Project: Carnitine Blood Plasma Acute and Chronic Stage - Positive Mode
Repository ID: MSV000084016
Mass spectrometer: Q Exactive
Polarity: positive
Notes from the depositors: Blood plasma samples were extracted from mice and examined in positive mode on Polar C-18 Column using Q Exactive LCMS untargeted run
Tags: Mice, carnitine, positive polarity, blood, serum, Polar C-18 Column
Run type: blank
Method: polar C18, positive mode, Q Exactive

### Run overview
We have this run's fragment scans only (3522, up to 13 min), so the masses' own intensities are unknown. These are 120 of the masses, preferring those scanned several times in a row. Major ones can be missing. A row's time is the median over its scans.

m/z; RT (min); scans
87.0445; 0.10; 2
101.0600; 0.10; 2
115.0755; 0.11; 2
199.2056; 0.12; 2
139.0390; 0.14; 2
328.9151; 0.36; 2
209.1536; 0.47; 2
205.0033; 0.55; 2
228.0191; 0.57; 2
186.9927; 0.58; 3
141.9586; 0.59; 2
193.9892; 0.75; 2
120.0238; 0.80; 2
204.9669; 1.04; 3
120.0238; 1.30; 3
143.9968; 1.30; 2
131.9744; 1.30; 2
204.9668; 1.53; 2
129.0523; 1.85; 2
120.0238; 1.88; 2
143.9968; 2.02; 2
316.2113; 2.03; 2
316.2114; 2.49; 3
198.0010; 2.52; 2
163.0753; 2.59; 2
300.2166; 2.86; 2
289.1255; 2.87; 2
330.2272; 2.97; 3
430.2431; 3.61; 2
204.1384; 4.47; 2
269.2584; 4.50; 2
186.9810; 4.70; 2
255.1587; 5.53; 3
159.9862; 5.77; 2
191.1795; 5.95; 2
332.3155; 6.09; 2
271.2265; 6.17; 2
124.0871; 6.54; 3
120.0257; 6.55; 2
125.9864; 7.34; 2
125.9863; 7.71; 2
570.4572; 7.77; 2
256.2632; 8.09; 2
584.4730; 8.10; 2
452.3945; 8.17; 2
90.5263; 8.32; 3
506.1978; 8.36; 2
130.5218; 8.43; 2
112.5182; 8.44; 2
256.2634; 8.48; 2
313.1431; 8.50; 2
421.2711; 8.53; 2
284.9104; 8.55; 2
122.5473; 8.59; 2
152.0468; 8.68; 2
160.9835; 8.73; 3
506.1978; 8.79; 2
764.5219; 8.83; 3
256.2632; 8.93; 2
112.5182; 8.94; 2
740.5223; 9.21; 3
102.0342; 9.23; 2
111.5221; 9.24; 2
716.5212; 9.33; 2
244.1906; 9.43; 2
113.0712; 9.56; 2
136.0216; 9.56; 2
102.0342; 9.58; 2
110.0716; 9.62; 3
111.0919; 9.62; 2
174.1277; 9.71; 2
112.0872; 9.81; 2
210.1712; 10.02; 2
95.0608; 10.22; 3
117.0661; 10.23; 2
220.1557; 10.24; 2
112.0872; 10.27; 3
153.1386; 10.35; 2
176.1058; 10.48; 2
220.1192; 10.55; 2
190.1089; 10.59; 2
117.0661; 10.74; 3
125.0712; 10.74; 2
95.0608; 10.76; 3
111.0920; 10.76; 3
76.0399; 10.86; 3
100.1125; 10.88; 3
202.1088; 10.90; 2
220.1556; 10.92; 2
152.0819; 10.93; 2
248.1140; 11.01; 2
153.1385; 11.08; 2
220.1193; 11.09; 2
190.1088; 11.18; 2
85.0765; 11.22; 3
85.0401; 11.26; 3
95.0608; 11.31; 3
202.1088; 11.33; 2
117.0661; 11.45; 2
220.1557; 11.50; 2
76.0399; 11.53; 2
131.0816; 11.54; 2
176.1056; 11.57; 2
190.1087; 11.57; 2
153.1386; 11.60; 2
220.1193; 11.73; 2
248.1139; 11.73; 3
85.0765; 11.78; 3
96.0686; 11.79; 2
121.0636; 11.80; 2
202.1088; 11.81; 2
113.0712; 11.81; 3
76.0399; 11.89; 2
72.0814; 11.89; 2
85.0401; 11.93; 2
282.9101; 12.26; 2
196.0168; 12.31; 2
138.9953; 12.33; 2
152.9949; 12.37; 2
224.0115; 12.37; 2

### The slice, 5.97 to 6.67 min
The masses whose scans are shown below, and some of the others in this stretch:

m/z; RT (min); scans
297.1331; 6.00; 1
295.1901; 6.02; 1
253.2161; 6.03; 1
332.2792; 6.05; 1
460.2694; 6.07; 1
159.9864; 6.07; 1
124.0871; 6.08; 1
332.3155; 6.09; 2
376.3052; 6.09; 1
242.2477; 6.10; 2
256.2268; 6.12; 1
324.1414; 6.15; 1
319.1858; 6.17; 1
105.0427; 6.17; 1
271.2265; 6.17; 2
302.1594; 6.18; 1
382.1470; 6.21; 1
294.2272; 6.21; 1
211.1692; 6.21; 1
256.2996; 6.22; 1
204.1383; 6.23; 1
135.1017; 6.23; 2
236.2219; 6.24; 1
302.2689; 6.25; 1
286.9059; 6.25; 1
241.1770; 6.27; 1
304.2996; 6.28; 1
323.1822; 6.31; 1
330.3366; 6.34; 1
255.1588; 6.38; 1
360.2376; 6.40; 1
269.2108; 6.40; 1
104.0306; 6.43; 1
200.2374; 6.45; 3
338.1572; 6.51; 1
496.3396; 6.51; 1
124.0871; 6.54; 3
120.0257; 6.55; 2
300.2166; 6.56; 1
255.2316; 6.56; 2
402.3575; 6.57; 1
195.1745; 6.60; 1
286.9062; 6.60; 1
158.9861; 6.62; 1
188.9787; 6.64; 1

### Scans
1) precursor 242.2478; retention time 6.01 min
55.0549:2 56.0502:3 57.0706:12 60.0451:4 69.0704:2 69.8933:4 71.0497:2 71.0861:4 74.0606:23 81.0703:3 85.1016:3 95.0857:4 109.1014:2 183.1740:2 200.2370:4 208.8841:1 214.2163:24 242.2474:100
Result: C15H32NO+; most likely C15H31NO as [M+H]+. No structure assigned.
Annotated peaks: 242.2474: C15H32NO+ precursor | 214.2163: C13H28NO+ | 200.2370: C13H30N+ | 183.1740: C12H23O+ | 109.1014: C8H13+ | 95.0857: C7H11+ | 85.1016: C6H13+ | 81.0703: C6H9+ | 74.0606: C3H8NO+ | 71.0861: C5H11+ | 71.0497: C4H7O+ | 69.0704: C5H9+ | 60.0451: C2H6NO+ | 57.0706: C4H9+ | 56.0502: C3H6N+ | 55.0549: C4H7+

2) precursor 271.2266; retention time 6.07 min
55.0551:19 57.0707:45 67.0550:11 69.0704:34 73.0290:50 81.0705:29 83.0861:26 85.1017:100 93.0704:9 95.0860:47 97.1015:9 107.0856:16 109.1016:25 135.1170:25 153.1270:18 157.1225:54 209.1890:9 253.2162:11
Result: Tentative composition C16H31O3+.
Annotated peaks: 253.2162: C16H29O2+ | 157.1225: C9H17O2+ | 153.1270: C10H17O+ | 135.1170: C10H15+ | 109.1016: C8H13+ | 107.0856: C8H11+ | 97.1015: C7H13+ | 95.0860: C7H11+ | 93.0704: C7H9+ | 85.1017: C6H13+ | 83.0861: C6H11+ | 81.0705: C6H9+ | 73.0290: C3H5O2+ | 69.0704: C5H9+ | 67.0550: C5H7+ | 57.0707: C4H9+ | 55.0551: C4H7+

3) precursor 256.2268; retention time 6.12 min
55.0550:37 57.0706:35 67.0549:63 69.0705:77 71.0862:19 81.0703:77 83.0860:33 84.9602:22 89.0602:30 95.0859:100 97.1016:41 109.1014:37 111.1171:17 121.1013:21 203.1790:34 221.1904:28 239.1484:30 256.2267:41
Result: C15H30NO2+; most likely C15H26O2 as [M+NH4]+. No structure assigned.
Annotated peaks: 256.2267: C15H30NO2+ precursor | 221.1904: C15H25O+ | 203.1790: C15H23+ | 121.1013: C9H13+ | 111.1171: C8H15+ | 109.1014: C8H13+ | 97.1016: C7H13+ | 95.0859: C7H11+ | 83.0860: C6H11+ | 81.0703: C6H9+ | 71.0862: C5H11+ | 69.0705: C5H9+ | 67.0549: C5H7+ | 57.0706: C4H9+ | 55.0550: C4H7+

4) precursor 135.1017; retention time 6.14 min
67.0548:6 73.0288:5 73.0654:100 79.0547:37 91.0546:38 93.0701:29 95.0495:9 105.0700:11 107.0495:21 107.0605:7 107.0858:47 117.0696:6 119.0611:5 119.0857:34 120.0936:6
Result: [M+H]+ of C6H14O3, probably 2-(2-Ethoxyethoxy)ethanol, CCOCCOCCO.

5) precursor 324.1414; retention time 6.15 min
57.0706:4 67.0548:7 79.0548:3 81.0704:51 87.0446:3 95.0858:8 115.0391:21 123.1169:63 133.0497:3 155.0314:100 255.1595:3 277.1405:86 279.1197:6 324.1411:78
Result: C14H23NNaO6+; most likely C14H23NO6 as [M+Na]+. No structure assigned. Class: Fatty Acyls.
Annotated peaks: 324.1411: C14H23NNaO6+ precursor | 279.1197: C13H20NaO5+ | 155.0314: C5H8NaO4+ | 123.1169: C9H15+ | 115.0391: C5H7O3+ | 95.0858: C7H11+ | 81.0704: C6H9+ | 67.0548: C5H7+ | 57.0706: C4H9+

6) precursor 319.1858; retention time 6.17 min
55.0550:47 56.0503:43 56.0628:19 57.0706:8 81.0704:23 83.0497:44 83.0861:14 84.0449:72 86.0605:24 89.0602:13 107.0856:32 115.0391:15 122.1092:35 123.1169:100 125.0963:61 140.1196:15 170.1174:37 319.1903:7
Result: Appears at about the same time as scan 5, and together they fit one molecule, C14H23NO6, as [M+Na]+ there and [M+NH4]+ here. That would make the ion C14H27N2O6+.
Annotated peaks: 319.1903: C14H27N2O6+ precursor | 170.1174: C9H16NO2+ | 125.0963: C8H13O+ | 123.1169: C9H15+ | 115.0391: C5H7O3+ | 107.0856: C8H11+ | 89.0602: C4H9O2+ | 86.0605: C4H8NO+ | 84.0449: C4H6NO+ | 83.0861: C6H11+ | 83.0497: C5H7O+ | 81.0704: C6H9+ | 57.0706: C4H9+ | 56.0503: C3H6N+ | 55.0550: C4H7+

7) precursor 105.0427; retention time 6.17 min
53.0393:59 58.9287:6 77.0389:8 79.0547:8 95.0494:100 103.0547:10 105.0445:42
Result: Small ions: 53.0393 C4H5+.

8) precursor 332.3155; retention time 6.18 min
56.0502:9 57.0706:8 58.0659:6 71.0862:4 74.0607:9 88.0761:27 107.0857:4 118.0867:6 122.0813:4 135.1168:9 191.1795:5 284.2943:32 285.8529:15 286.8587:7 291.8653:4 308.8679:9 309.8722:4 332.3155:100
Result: Tentative composition C19H42NO3+.
Annotated peaks: 332.3155: C19H42NO3+ precursor | 284.2943: C18H38NO+ | 135.1168: C10H15+ | 122.0813: C4H12NO3+ | 118.0867: C5H12NO2+ | 107.0857: C8H11+ | 88.0761: C4H10NO+ | 74.0607: C3H8NO+ | 71.0862: C5H11+ | 58.0659: C3H8N+ | 57.0706: C4H9+ | 56.0502: C3H6N+

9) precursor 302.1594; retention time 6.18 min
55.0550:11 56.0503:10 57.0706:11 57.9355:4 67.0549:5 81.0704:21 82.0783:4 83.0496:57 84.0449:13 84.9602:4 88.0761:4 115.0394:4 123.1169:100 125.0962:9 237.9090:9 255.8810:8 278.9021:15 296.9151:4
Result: Comes out with scan 5, and the two masses fit one molecule, C14H23NO6, as [M+Na]+ there and [M+H]+ here. That would make the ion C14H24NO6+.
Annotated peaks: 125.0962: C8H13O+ | 123.1169: C9H15+ | 88.0761: C4H10NO+ | 84.0449: C4H6NO+ | 83.0496: C5H7O+ | 81.0704: C6H9+ | 67.0549: C5H7+ | 57.0706: C4H9+ | 56.0503: C3H6N+ | 55.0550: C4H7+

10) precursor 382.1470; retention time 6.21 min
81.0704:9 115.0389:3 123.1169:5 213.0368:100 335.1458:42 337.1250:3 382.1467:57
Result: Tentative composition C16H25NNaO8+.
Annotated peaks: 382.1467: C16H25NNaO8+ precursor | 213.0368: C7H10NaO6+ | 123.1169: C9H15+ | 81.0704: C6H9+

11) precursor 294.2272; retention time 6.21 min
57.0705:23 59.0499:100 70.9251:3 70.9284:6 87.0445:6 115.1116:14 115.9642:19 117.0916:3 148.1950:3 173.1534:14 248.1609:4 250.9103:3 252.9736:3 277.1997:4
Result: Tentative composition C14H32NO5+.
Annotated peaks: 173.1534: C10H21O2+ | 115.1116: C7H15O+ | 87.0445: C4H7O2+ | 59.0499: C3H7O+ | 57.0705: C4H9+

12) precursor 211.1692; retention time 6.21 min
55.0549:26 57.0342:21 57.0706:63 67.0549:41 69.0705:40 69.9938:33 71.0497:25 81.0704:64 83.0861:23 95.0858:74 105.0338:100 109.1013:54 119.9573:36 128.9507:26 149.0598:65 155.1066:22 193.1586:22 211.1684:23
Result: Composition C13H23O2+; not identified further.
Annotated peaks: 211.1684: C13H23O2+ precursor | 193.1586: C13H21O+ | 155.1066: C9H15O2+ | 109.1013: C8H13+ | 95.0858: C7H11+ | 83.0861: C6H11+ | 81.0704: C6H9+ | 71.0497: C4H7O+ | 69.0705: C5H9+ | 67.0549: C5H7+ | 57.0706: C4H9+ | 57.0342: C3H5O+ | 55.0549: C4H7+

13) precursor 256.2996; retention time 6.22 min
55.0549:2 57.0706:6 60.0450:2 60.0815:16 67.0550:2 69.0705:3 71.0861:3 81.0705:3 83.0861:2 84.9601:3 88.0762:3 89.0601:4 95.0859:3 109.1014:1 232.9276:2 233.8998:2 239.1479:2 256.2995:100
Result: Composition C17H38N+; not identified further.
Annotated peaks: 256.2995: C17H38N+ precursor | 83.0861: C6H11+ | 71.0861: C5H11+ | 69.0705: C5H9+ | 57.0706: C4H9+ | 55.0549: C4H7+

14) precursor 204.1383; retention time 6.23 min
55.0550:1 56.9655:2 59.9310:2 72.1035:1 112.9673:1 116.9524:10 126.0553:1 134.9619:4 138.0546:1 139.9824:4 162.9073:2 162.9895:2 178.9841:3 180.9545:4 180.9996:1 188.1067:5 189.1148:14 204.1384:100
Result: Tentative composition C13H18NO+.

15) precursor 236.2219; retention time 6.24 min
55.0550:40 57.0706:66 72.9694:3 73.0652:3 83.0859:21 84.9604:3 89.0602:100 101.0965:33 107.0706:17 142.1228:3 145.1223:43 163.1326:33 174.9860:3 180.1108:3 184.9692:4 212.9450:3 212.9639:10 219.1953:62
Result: [M+NH4]+ of C12H26O3, probably 1-[2-(2-butoxyethoxy)ethoxy]butane, CCCCOCCOCCOCCCC. Class: Organooxygen compounds.
Annotated peaks: 219.1953: C12H27O3+ | 163.1326: C8H19O3+ (*OCCOCCOCCCC) | 107.0706: C4H11O3+ | 101.0965: C6H13O+ (*CCOCCCC) | 83.0859: C6H11+ | 57.0706: C4H9+ (*CCCC) | 55.0550: C4H7+
Structure candidates for C12H26O3 [M+NH4]+, most likely first: 1-[2-(2-butoxyethoxy)ethoxy]butane, CCCCOCCOCCOCCCC: 0.75 | other: 0.25

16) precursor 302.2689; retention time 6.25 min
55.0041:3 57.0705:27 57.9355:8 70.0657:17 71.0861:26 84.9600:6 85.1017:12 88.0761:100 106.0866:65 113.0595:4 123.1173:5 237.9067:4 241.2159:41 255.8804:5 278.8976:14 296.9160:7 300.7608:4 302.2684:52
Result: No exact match. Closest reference: Lauryl diethanolamide, CCCCCCCCCCCC(=O)N(CCO)CCO ([M+H]+ 288.2533), shifted by +14.0157 (+CH2). Formula C17H35NO3, [M+H]+. The scaffold is a hypothesis.
Annotated peaks: 302.2684: C17H36NO3+ precursor | 241.2159: C15H29O2+ | 123.1173: C9H15+ | 106.0866: C4H12NO2+ | 88.0761: C4H10NO+ | 85.1017: C6H13+ | 71.0861: C5H11+ | 70.0657: C4H8N+ | 57.0705: C4H9+

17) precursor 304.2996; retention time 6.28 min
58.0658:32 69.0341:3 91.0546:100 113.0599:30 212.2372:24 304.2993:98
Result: [M]+ of C21H38N: Benzododecinium, CCCCCCCCCCCC[N+](C)(C)Cc1ccccc1, or an isomer much like it. Class: Benzene and substituted derivatives.
Annotated peaks: 304.2993: C21H38N+ precursor | 212.2372: C14H30N+ | 91.0546: C7H7+ | 58.0658: C3H8N+
Structure candidates for C21H38N [M]+, most likely first: Benzododecinium, CCCCCCCCCCCC[N+](C)(C)Cc1ccccc1: 0.49 | other: 0.51

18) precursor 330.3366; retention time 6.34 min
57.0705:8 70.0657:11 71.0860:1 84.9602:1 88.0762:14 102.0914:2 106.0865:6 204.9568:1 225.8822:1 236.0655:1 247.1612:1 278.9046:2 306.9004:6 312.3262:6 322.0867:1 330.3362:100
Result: Composition C20H44NO2+; not identified further.
Annotated peaks: 330.3362: C20H44NO2+ precursor | 312.3262: C20H42NO+ | 71.0860: C5H11+ | 57.0705: C4H9+

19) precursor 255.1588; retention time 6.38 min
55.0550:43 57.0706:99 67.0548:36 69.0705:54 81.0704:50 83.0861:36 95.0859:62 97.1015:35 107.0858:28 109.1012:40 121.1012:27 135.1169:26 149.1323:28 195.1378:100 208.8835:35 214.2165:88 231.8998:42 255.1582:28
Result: Composition C14H23O4+; not identified further.
Annotated peaks: 255.1582: C14H23O4+ precursor | 195.1378: C12H19O2+ | 149.1323: C11H17+ | 135.1169: C10H15+ | 121.1012: C9H13+ | 109.1012: C8H13+ | 107.0858: C8H11+ | 97.1015: C7H13+ | 95.0859: C7H11+ | 83.0861: C6H11+ | 81.0704: C6H9+ | 69.0705: C5H9+ | 67.0548: C5H7+ | 57.0706: C4H9+ | 55.0550: C4H7+

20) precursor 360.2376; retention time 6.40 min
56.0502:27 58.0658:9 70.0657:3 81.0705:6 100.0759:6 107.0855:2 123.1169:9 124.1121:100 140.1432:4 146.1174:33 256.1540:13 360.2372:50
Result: Tentative composition C18H34NO6+.
Annotated peaks: 360.2372: C18H34NO6+ precursor | 256.1540: C13H22NO4+ | 146.1174: C7H16NO2+ | 124.1121: C8H14N+ | 123.1169: C9H15+ | 100.0759: C5H10NO+ | 81.0705: C6H9+ | 58.0658: C3H8N+ | 56.0502: C3H6N+

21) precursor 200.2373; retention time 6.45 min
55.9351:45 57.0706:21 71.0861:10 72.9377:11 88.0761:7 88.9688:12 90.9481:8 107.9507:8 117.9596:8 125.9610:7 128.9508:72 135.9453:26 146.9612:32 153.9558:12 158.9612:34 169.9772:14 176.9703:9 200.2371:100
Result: Tentative composition C13H30N+. This spectrum alone may not be enough to confirm it. Some main peaks are unassigned, so the spectrum may be mixed.

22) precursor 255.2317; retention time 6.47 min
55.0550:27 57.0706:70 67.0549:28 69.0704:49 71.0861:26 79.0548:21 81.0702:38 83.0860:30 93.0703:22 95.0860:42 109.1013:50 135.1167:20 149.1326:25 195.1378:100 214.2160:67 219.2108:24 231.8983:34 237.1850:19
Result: Composition C16H31O2+; not identified further. Class: Fatty Acyls.
Annotated peaks: 219.2108: C16H27+ | 135.1167: C10H15+ | 109.1013: C8H13+ | 95.0860: C7H11+ | 93.0703: C7H9+ | 83.0860: C6H11+ | 81.0702: C6H9+ | 79.0548: C6H7+ | 71.0861: C5H11+ | 69.0704: C5H9+ | 67.0549: C5H7+ | 57.0706: C4H9+ | 55.0550: C4H7+

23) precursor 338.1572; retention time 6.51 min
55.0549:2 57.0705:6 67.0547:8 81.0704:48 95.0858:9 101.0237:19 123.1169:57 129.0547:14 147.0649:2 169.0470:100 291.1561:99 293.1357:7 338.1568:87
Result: Small ions: 129.0547 C6H9O3+, 123.1169 C9H15+, 101.0237 C4H5O3+, 95.0858 C7H11+, 81.0704 C6H9+, 67.0547 C5H7+, 57.0705 C4H9+. Candidate ion formulas, none certain: C15H25NNaO6+, score 0.25.

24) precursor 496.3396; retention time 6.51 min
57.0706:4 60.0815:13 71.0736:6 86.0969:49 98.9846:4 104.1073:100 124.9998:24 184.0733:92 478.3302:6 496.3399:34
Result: Lipid: LPC 16:0 (C24H50NO7P, [M+H]+). Branching and the place of the chain on the backbone are not determined.
Annotated peaks: 496.3399: C24H51NO7P+ precursor | 478.3302: C24H49NO6P+ | 184.0733: C5H15NO4P+ | 124.9998: C2H6O4P+ | 104.1073: C5H14NO+ | 86.0969: C5H12N+ | 60.0815: C3H10N+

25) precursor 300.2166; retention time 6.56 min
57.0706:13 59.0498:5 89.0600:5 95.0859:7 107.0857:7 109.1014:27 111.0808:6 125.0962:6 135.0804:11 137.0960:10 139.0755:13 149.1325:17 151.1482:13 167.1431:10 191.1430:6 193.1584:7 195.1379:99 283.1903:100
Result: Composition C16H30NO4+; not identified further.
Annotated peaks: 283.1903: C16H27O4+ | 195.1379: C12H19O2+ | 193.1584: C13H21O+ | 191.1430: C13H19O+ | 167.1431: C11H19O+ | 151.1482: C11H19+ | 149.1325: C11H17+ | 139.0755: C8H11O2+ | 137.0960: C9H13O+ | 135.0804: C9H11O+ | 125.0962: C8H13O+ | 111.0808: C7H11O+ | 109.1014: C8H13+ | 107.0857: C8H11+ | 95.0859: C7H11+ | 59.0498: C3H7O+ | 57.0706: C4H9+

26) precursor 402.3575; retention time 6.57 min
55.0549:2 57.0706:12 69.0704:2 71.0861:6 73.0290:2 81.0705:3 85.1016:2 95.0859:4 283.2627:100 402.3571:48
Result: Composition C23H48NO4+; not identified further.
Annotated peaks: 402.3571: C23H48NO4+ precursor | 283.2627: C18H35O2+ | 71.0861: C5H11+ | 57.0706: C4H9+

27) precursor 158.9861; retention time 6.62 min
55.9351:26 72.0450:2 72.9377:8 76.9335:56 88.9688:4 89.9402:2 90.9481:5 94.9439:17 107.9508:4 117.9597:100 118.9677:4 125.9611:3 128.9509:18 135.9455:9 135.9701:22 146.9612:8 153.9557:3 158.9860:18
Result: Reads as inorganic or metal-containing ion.

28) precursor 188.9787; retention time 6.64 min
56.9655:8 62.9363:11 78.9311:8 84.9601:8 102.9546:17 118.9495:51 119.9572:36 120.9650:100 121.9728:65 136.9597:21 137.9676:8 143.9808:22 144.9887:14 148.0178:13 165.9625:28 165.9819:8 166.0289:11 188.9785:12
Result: Reads as inorganic or metal-containing ion.

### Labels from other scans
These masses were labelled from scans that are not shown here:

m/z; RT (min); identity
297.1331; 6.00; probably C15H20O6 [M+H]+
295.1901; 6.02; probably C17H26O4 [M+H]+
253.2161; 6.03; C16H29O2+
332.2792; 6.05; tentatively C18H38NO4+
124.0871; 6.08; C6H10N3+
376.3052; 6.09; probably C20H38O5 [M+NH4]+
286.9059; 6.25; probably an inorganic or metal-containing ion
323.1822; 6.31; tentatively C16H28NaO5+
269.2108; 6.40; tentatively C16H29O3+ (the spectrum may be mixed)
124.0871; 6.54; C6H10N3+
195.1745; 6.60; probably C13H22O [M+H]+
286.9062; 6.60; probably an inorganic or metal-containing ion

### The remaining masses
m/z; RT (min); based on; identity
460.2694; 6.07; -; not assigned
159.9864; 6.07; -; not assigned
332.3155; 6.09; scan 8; tentatively C19H42NO3+
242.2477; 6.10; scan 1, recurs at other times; probably C15H31NO [M+H]+ (perhaps background, or a peak's tail)
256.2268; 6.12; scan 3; probably C15H26O2 [M+NH4]+
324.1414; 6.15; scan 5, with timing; probably [M+Na]+ of the molecule that gives 319.1858 (C14H23NO6)
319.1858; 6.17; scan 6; probably C14H23NO6 [M+NH4]+
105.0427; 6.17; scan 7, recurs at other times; not assigned (perhaps background, or a peak's tail)
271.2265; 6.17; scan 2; tentatively C16H31O3+
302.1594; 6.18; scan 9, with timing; probably [M+H]+ of the molecule that gives 319.1858 (C14H23NO6)
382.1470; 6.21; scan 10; tentatively C16H25NNaO8+
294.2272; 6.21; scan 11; tentatively C14H32NO5+
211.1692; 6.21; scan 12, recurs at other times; C13H23O2+ (perhaps background, or a peak's tail)
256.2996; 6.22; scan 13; C17H38N+
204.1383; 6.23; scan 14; tentatively C13H18NO+
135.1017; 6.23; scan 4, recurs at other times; likely 2-(2-Ethoxyethoxy)ethanol, C6H14O3 [M+H]+, usually a lab contaminant (perhaps background, or a peak's tail)
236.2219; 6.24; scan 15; likely 1-[2-(2-butoxyethoxy)ethoxy]butane, C12H26O3 [M+NH4]+, usually a lab contaminant
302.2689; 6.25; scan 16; probably C17H35NO3 [M+H]+
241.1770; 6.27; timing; probably [M+Na]+ of the molecule that gives 236.2219 (likely 1-[2-(2-butoxyethoxy)ethoxy]butane), usually a lab contaminant
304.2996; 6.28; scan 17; Benzododecinium or an isomer, C21H38N [M]+, usually a lab contaminant
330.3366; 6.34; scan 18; C20H44NO2+
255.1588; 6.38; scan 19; C14H23O4+
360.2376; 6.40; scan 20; tentatively C18H34NO6+
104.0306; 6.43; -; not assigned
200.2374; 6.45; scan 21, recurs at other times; tentatively C13H30N+ (the spectrum may be mixed) (perhaps background, or a peak's tail)
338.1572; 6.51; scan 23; not assigned
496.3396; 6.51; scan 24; LPC 16:0, C24H50NO7P [M+H]+
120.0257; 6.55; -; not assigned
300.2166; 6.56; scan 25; C16H30NO4+
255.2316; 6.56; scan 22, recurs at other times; C16H31O2+ (perhaps background, or a peak's tail)
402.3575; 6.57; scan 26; C23H48NO4+
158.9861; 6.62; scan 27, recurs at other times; probably an inorganic or metal-containing ion (perhaps background, or a peak's tail)
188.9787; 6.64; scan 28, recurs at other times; probably an inorganic or metal-containing ion (perhaps background, or a peak's tail)

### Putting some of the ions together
- At 6.17 min, 3 masses probably come from one molecule, C14H23NO6: 319.1858 [M+NH4]+, 302.1594 [M+H]+ and 324.1414 [M+Na]+.
- At 6.24 min, 2 masses probably come from one molecule, likely 1-[2-(2-butoxyethoxy)ethoxy]butane (C12H26O3), usually a lab contaminant: 236.2219 [M+NH4]+ and 241.1770 [M+Na]+.